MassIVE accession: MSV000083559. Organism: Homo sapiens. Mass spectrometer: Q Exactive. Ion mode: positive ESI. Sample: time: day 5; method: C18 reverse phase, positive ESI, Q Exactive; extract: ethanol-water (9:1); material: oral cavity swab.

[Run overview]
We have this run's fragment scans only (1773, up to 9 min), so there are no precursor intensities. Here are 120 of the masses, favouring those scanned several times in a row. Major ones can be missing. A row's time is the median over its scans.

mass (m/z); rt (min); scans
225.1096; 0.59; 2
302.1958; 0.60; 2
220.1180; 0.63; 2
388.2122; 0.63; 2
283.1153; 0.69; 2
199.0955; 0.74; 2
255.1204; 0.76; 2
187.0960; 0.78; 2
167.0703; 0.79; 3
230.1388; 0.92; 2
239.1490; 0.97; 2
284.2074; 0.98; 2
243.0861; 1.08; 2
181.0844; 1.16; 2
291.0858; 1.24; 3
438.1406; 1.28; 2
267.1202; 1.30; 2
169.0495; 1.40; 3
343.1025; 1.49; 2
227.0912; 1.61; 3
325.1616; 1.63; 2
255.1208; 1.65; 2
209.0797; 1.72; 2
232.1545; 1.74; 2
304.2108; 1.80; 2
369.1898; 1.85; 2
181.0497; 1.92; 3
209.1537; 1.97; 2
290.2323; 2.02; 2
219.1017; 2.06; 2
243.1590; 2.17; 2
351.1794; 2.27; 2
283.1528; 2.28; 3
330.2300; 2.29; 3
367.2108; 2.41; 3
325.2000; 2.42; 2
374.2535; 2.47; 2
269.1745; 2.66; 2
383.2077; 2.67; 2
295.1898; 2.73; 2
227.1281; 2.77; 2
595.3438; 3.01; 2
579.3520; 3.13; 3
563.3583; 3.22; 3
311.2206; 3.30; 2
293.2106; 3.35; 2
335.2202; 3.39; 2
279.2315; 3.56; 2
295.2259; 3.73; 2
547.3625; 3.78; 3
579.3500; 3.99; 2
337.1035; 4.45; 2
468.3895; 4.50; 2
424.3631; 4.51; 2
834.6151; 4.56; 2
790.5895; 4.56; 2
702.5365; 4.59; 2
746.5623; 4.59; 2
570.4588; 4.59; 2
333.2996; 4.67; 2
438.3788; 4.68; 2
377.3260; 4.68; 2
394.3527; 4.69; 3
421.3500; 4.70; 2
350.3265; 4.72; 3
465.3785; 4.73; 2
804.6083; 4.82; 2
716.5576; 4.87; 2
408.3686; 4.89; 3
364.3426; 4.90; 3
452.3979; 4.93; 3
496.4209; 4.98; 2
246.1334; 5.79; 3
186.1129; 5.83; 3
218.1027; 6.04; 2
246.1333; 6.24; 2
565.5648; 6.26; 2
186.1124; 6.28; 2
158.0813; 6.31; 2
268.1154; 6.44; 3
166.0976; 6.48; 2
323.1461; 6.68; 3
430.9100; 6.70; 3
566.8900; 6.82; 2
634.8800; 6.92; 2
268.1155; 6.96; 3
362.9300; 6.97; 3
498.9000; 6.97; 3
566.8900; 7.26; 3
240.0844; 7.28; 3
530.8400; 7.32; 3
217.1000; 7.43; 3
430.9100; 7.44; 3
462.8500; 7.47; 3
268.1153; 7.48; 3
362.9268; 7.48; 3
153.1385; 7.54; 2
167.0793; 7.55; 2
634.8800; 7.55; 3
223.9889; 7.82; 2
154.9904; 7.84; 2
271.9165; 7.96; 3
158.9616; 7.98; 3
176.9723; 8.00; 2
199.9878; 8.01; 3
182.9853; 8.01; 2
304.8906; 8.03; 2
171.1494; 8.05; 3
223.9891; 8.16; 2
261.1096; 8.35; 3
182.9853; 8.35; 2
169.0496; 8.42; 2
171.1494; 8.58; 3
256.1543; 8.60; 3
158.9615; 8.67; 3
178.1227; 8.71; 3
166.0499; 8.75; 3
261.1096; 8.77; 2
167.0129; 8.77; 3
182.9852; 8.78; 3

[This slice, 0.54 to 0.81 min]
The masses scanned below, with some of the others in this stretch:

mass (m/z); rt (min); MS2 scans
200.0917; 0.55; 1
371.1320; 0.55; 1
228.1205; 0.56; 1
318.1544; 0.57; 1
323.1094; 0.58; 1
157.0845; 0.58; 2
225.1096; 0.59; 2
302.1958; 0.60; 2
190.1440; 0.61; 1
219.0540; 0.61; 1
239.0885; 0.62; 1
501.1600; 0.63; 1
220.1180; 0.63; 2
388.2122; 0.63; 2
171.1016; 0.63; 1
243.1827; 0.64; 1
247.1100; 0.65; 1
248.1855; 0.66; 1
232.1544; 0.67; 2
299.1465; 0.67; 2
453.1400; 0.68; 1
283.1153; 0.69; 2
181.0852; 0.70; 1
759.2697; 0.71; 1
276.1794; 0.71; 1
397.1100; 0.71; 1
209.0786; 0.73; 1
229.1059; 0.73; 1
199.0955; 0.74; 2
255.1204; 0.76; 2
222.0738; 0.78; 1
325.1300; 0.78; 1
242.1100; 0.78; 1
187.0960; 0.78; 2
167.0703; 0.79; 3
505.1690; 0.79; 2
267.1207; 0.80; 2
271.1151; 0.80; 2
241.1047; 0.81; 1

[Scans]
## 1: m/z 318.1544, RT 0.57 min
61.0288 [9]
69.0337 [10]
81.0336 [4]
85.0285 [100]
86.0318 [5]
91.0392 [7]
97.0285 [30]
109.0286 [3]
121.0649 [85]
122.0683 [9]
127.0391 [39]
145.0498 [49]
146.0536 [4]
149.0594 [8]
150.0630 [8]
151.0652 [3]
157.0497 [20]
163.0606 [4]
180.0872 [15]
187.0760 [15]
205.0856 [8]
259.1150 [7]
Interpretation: [M+NH4]+ of C14H20O7; a weak lead is Salidroside, OCC1OC(OCCc2ccc(O)cc2)C(O)C(O)C1O or something close to it. (p = 0.67). Class: Organooxygen compounds.
Peak formulas, by exact mass:
61.0288 = C2H5O2+
69.0337 = C4H5O+
85.0285 = C4H5O2+
91.0392 = C3H7O3+
97.0285 = C5H5O2+
121.0649 = C8H9O+
127.0391 = C6H7O3+
145.0498 = C6H9O4+
149.0594 = C9H9O2+
157.0497 = C7H9O4+
163.0606 = C6H11O5+
180.0872 = C6H14NO5+
187.0760 = C12H11O2+
205.0856 = C12H13O3+

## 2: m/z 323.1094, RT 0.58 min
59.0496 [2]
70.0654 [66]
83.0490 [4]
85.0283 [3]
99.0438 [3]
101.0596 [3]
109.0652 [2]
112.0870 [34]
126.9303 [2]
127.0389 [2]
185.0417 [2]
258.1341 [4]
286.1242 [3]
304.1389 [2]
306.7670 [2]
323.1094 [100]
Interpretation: Appears at about the same time as scan 1, and together they fit one molecule, C14H20O7, as [M+NH4]+ there and [M+Na]+ here. From this scan alone: Low-mass fragments fit 70.0654 C4H8N+. Often a marker: 70.0654 (proline immonium); isomers are possible. Formula: undetermined. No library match.

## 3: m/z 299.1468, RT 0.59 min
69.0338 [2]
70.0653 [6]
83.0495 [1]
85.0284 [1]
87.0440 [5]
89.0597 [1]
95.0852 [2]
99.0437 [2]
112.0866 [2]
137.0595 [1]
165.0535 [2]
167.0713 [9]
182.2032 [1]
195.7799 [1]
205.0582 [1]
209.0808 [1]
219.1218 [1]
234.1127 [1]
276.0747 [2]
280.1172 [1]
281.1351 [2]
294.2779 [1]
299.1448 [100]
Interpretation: Mass differences fit H2O to 281.1351. Low-mass fragments fit 112.0866 C5H10N3+, 95.0852 C7H11+, 89.0597 C4H9O2+, 87.0440 C4H7O2+, 85.0284 C4H5O2+, 70.0653 C4H8N+. Often a marker: 70.0653 (proline immonium); isomers are possible. Formula candidates: C11H19N6O4+ 0.49. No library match.

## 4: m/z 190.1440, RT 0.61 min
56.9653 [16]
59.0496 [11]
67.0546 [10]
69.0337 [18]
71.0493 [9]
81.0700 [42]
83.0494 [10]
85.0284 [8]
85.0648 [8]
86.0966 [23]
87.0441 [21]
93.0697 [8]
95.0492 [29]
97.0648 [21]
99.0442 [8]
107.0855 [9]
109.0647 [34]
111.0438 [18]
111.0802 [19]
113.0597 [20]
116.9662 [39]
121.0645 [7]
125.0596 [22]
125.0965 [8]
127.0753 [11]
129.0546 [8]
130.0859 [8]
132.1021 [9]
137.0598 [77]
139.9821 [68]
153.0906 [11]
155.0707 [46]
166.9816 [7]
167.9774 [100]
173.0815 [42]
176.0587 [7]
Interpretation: Ion formula probably C9H20NO3+. Much of the strong signal is not assigned to this ion.

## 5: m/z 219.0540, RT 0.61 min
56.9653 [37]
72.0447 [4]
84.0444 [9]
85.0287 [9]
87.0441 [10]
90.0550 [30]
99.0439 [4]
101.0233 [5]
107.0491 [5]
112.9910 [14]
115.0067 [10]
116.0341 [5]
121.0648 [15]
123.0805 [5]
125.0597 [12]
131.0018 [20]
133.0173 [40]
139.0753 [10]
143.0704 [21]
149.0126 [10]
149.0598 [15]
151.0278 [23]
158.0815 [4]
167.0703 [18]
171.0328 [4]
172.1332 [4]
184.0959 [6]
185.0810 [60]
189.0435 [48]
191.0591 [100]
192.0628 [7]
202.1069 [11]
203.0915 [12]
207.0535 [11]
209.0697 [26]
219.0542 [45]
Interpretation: Probably not a sample metabolite as such: calcium adduct ion, CaC7H15O5+. A better scan would help confirm this. (p = 0.95)

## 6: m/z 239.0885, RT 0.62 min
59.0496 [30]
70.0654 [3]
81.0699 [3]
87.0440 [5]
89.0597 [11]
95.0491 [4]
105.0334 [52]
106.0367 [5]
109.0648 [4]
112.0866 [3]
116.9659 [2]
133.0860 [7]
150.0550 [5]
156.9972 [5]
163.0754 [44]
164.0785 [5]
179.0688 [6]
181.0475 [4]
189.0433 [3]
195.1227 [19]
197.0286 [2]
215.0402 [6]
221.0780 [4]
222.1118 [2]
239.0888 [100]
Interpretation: Ion formula probably C10H16NaO5+. A better scan would help confirm this. (p = 0.76).
Peak formulas, by exact mass:
59.0496 = C3H7O+
81.0699 = C6H9+
87.0440 = C4H7O2+
89.0597 = C4H9O2+
95.0491 = C6H7O+
105.0334 = C7H5O+
109.0648 = C7H9O+
133.0860 = C6H13O3+
163.0754 = C10H11O2+
179.0688 = C8H12NaO3+ loss of C2H4O2
181.0475 = C7H10NaO4+ loss of C3H6O
221.0780 = C10H14NaO4+ loss of H2O
239.0888 = C10H16NaO5+ (precursor)

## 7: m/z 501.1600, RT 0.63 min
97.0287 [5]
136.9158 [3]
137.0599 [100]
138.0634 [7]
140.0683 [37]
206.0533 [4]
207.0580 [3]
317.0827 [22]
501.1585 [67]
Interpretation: [M+Na]+ of C20H30O13; a weak lead is Kelampayoside A, COc1cc(OC2OC(COC3OCC(O)(CO)C3O)C(O)C(O)C2O)cc(OC)c1OC or something close to it. (p = 0.66).
Candidates for C20H30O13 [M+Na]+, with the chance of each:
Kelampayoside A, COc1cc(OC2OC(COC3OCC(O)(CO)C3O)C(O)C(O)C2O)cc(OC)c1OC: 0.10
COc1cc(OC2OC(COC3OCC(O)C(O)C3O)C(O)C(O)C2O)cc(OC)c1OC: 0.04
not listed: 0.86
Peak formulas, by exact mass:
97.0287 = C5H5O2+
137.0599 = C8H9O2+
317.0827 = C11H18NaO9+
501.1585 = C20H30NaO13+ (precursor)

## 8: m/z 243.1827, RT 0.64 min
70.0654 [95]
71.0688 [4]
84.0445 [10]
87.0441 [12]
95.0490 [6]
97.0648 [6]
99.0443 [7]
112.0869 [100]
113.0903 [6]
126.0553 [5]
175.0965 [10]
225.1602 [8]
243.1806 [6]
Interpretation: Low-mass fragments fit 84.0445 C4H6NO+, 70.0654 C4H8N+. Often a marker: 70.0654 (proline immonium); isomers are possible. Formula: undetermined. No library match.

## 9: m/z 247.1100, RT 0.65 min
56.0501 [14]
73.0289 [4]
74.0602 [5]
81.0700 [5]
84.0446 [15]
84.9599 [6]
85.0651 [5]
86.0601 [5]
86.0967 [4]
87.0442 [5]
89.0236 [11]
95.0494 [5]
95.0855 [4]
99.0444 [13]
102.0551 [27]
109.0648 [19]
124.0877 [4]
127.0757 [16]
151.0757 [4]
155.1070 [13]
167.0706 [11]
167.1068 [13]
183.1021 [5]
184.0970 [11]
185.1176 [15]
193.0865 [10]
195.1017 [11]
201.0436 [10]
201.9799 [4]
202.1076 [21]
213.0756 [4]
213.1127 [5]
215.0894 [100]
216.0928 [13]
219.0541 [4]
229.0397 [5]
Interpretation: Low-mass fragments fit 102.0551 C4H8NO2+, 89.0236 C3H5O3+, 84.0446 C4H6NO+, 74.0602 C3H8NO+, 56.0501 C3H6N+. Often a marker: 84.0446 (glutamate or glutamine fragment); isomers are possible. Formula: undetermined. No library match.

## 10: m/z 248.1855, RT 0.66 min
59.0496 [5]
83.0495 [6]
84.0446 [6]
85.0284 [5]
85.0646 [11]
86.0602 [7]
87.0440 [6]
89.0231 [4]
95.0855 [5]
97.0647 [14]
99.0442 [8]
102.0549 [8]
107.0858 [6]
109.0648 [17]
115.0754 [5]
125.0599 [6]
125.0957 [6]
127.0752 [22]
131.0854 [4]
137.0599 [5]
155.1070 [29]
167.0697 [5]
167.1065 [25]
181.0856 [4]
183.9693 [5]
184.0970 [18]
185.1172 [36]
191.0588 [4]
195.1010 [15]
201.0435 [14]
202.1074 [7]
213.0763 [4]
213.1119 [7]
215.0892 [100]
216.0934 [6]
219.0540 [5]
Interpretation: Ion formula probably C12H26NO4+. (p = 0.62).
Peak formulas, by exact mass:
59.0496 = C3H7O+
83.0495 = C5H7O+
85.0284 = C4H5O2+
85.0646 = C5H9O+
87.0440 = C4H7O2+
89.0231 = C3H5O3+
95.0855 = C7H11+
97.0647 = C6H9O+
99.0442 = C5H7O2+
107.0858 = C8H11+
109.0648 = C7H9O+
115.0754 = C6H11O2+
125.0599 = C7H9O2+
125.0957 = C8H13O+
127.0752 = C7H11O2+
131.0854 = C10H11+
155.1070 = C9H15O2+
167.1065 = C10H15O2+
185.1172 = C10H17O3+

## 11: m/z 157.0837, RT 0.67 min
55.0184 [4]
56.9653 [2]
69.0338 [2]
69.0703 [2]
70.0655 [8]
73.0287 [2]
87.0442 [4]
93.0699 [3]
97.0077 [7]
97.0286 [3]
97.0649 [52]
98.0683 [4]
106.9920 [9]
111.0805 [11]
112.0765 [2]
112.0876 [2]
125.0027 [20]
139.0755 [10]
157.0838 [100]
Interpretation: Low-mass fragments fit 87.0442 C4H7O2+. Formula: undetermined. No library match.

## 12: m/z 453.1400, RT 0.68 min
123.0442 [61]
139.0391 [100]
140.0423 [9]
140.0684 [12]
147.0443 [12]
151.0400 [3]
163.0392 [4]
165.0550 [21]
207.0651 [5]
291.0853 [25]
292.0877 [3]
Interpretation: [M+H]+ of C21H24O11; a weak lead is Catechin 7-O-glucopyranoside, OCC1OC(Oc2cc(O)c3c(c2)OC(c2ccc(O)c(O)c2)C(O)C3)C(O)C(O)C1O or something close to it. (p = 0.50). Class: Flavonoids.
Peak formulas, by exact mass:
123.0442 = C7H7O2+
139.0391 = C7H7O3+
147.0443 = C9H7O2+
165.0550 = C9H9O3+
207.0651 = C11H11O4+
291.0853 = C15H15O6+

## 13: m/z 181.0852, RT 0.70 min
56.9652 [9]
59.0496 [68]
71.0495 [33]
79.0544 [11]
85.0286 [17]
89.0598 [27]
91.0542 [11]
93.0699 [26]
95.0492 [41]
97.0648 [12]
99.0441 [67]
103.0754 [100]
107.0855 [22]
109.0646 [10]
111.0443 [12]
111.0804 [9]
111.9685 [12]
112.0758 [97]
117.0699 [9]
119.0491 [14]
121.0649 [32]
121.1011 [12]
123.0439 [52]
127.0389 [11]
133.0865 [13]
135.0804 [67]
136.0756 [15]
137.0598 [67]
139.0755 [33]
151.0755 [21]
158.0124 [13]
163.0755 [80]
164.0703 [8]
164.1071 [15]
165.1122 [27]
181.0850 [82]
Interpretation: Ion C10H13O3+, likely [M+H]+ of C10H12O3; structure open. A better scan would help confirm this. (p = 0.79).
Peak formulas, by exact mass:
59.0496 = C3H7O+
71.0495 = C4H7O+
79.0544 = C6H7+
85.0286 = C4H5O2+ loss of C6H8O
89.0598 = C4H9O2+ loss of C6H4O
91.0542 = C7H7+ loss of C3H6O3
93.0699 = C7H9+ loss of C3H4O3
95.0492 = C6H7O+ loss of C4H6O2
97.0648 = C6H9O+ loss of C4H4O2
99.0441 = C5H7O2+ loss of C5H6O
107.0855 = C8H11+ loss of C2H2O3
109.0646 = C7H9O+ loss of C3H4O2
111.0443 = C6H7O2+ loss of C4H6O
111.0804 = C7H11O+ loss of C3H2O2
117.0699 = C9H9+ loss of CH2O2 + H2O
119.0491 = C8H7O+ loss of C2H6O2
121.0649 = C8H9O+ loss of C2H4O2
123.0439 = C7H7O2+ loss of C3H6O
127.0389 = C6H7O3+ loss of C4H6
135.0804 = C9H11O+ loss of CH2O2
137.0598 = C8H9O2+ loss of C2H4O
139.0755 = C8H11O2+ loss of C2H2O
151.0755 = C9H11O2+ loss of CH2O
163.0755 = C10H11O2+ loss of H2O
181.0850 = C10H13O3+ (precursor)

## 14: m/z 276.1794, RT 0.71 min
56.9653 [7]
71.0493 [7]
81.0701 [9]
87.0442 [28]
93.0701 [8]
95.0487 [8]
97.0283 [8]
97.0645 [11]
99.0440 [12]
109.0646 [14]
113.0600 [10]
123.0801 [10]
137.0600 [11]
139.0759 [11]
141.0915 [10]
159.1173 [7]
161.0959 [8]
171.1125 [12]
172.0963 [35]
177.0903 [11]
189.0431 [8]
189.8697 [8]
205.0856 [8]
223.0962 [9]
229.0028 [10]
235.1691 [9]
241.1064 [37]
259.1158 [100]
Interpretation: Low-mass fragments fit 159.1173 C12H15+, 141.0915 C8H13O2+, 93.0701 C7H9+, 87.0442 C4H7O2+, 81.0701 C6H9+. Formula: undetermined. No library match.

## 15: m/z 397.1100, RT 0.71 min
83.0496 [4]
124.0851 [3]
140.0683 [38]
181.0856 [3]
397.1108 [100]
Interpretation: Ion formula probably C16H22NaO10+. A better scan would help confirm this.

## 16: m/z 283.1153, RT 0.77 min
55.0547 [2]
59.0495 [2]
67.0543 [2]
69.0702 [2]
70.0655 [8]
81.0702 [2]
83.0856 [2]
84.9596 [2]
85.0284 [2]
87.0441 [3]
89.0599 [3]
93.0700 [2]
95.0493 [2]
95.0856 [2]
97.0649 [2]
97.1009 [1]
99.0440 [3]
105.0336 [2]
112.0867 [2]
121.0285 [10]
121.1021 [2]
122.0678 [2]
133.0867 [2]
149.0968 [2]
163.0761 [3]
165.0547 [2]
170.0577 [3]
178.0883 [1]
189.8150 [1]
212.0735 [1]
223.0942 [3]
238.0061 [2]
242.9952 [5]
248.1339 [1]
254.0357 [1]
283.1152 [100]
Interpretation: Mass differences fit C2H4O2 to 223.0942. Low-mass fragments fit 133.0867 C6H13O3+, 121.1021 C9H13+, 112.0867 C5H10N3+, 97.1009 C7H13+, 95.0856 C7H11+, 93.0700 C7H9+, 89.0599 C4H9O2+, 87.0441 C4H7O2+, 85.0284 C4H5O2+, 83.0856 C6H11+, 81.0702 C6H9+, 70.0655 C4H8N+, 69.0702 C5H9+, 67.0543 C5H7+, 59.0495 C3H7O+, 55.0547 C4H7+. Often a marker: 133.0867 (polyethylene glycol unit), 89.0599 (polyethylene glycol unit), 70.0655 (proline immonium); isomers are possible. Formula: undetermined. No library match.

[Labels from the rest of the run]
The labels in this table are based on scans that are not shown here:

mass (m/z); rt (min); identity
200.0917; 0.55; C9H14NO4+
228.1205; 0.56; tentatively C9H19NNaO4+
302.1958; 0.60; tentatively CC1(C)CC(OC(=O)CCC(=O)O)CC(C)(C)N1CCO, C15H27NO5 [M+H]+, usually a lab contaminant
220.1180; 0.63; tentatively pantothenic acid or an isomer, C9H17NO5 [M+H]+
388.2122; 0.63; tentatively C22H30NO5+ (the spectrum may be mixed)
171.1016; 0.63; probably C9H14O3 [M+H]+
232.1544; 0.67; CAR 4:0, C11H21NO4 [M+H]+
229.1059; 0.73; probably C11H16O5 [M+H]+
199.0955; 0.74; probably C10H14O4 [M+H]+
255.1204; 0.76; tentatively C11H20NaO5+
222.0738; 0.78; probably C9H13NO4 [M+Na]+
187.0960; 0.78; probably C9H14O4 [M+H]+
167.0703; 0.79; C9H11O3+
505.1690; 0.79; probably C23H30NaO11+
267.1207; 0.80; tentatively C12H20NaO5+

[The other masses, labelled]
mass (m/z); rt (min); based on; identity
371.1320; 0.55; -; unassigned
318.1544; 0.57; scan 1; tentatively Salidroside or an isomer, C14H20O7 [M+NH4]+
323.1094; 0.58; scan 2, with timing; probably [M+Na]+ of the molecule that gives 318.1544 (tentatively Salidroside or an isomer)
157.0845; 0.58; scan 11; unassigned
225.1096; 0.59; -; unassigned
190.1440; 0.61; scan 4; tentatively C9H20NO3+ (the spectrum may be mixed)
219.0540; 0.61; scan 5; probably a calcium adduct ion
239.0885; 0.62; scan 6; tentatively C10H16NaO5+
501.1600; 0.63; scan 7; tentatively Kelampayoside A or an isomer, C20H30O13 [M+Na]+
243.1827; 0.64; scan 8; unassigned
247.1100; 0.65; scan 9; unassigned
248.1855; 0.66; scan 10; tentatively C12H26NO4+
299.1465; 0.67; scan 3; unassigned
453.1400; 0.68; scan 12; tentatively Catechin 7-O-glucopyranoside or an isomer, C21H24O11 [M+H]+
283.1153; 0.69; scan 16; unassigned
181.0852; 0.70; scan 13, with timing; probably [M+H-H2O]+ of the molecule that gives 199.0955 (C10H14O4)
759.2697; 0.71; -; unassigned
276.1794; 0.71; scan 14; unassigned
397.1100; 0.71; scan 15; tentatively C16H22NaO10+
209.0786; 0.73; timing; probably [M+Na]+ of the molecule that gives 187.0960 (C9H14O4)
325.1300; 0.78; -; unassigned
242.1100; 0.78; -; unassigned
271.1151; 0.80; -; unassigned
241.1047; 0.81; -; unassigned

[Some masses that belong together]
- At 0.57 min, 2 masses probably come from one molecule, tentatively Salidroside or an isomer (C14H20O7): 318.1544 [M+NH4]+ and 323.1094 [M+Na]+.
- At 0.74 min, 2 masses probably come from one molecule, C10H14O4: 199.0955 [M+H]+ and 181.0852 [M+H-H2O]+.
- At 0.78 min, 2 masses probably come from one molecule, C9H14O4: 187.0960 [M+H]+ and 209.0786 [M+Na]+.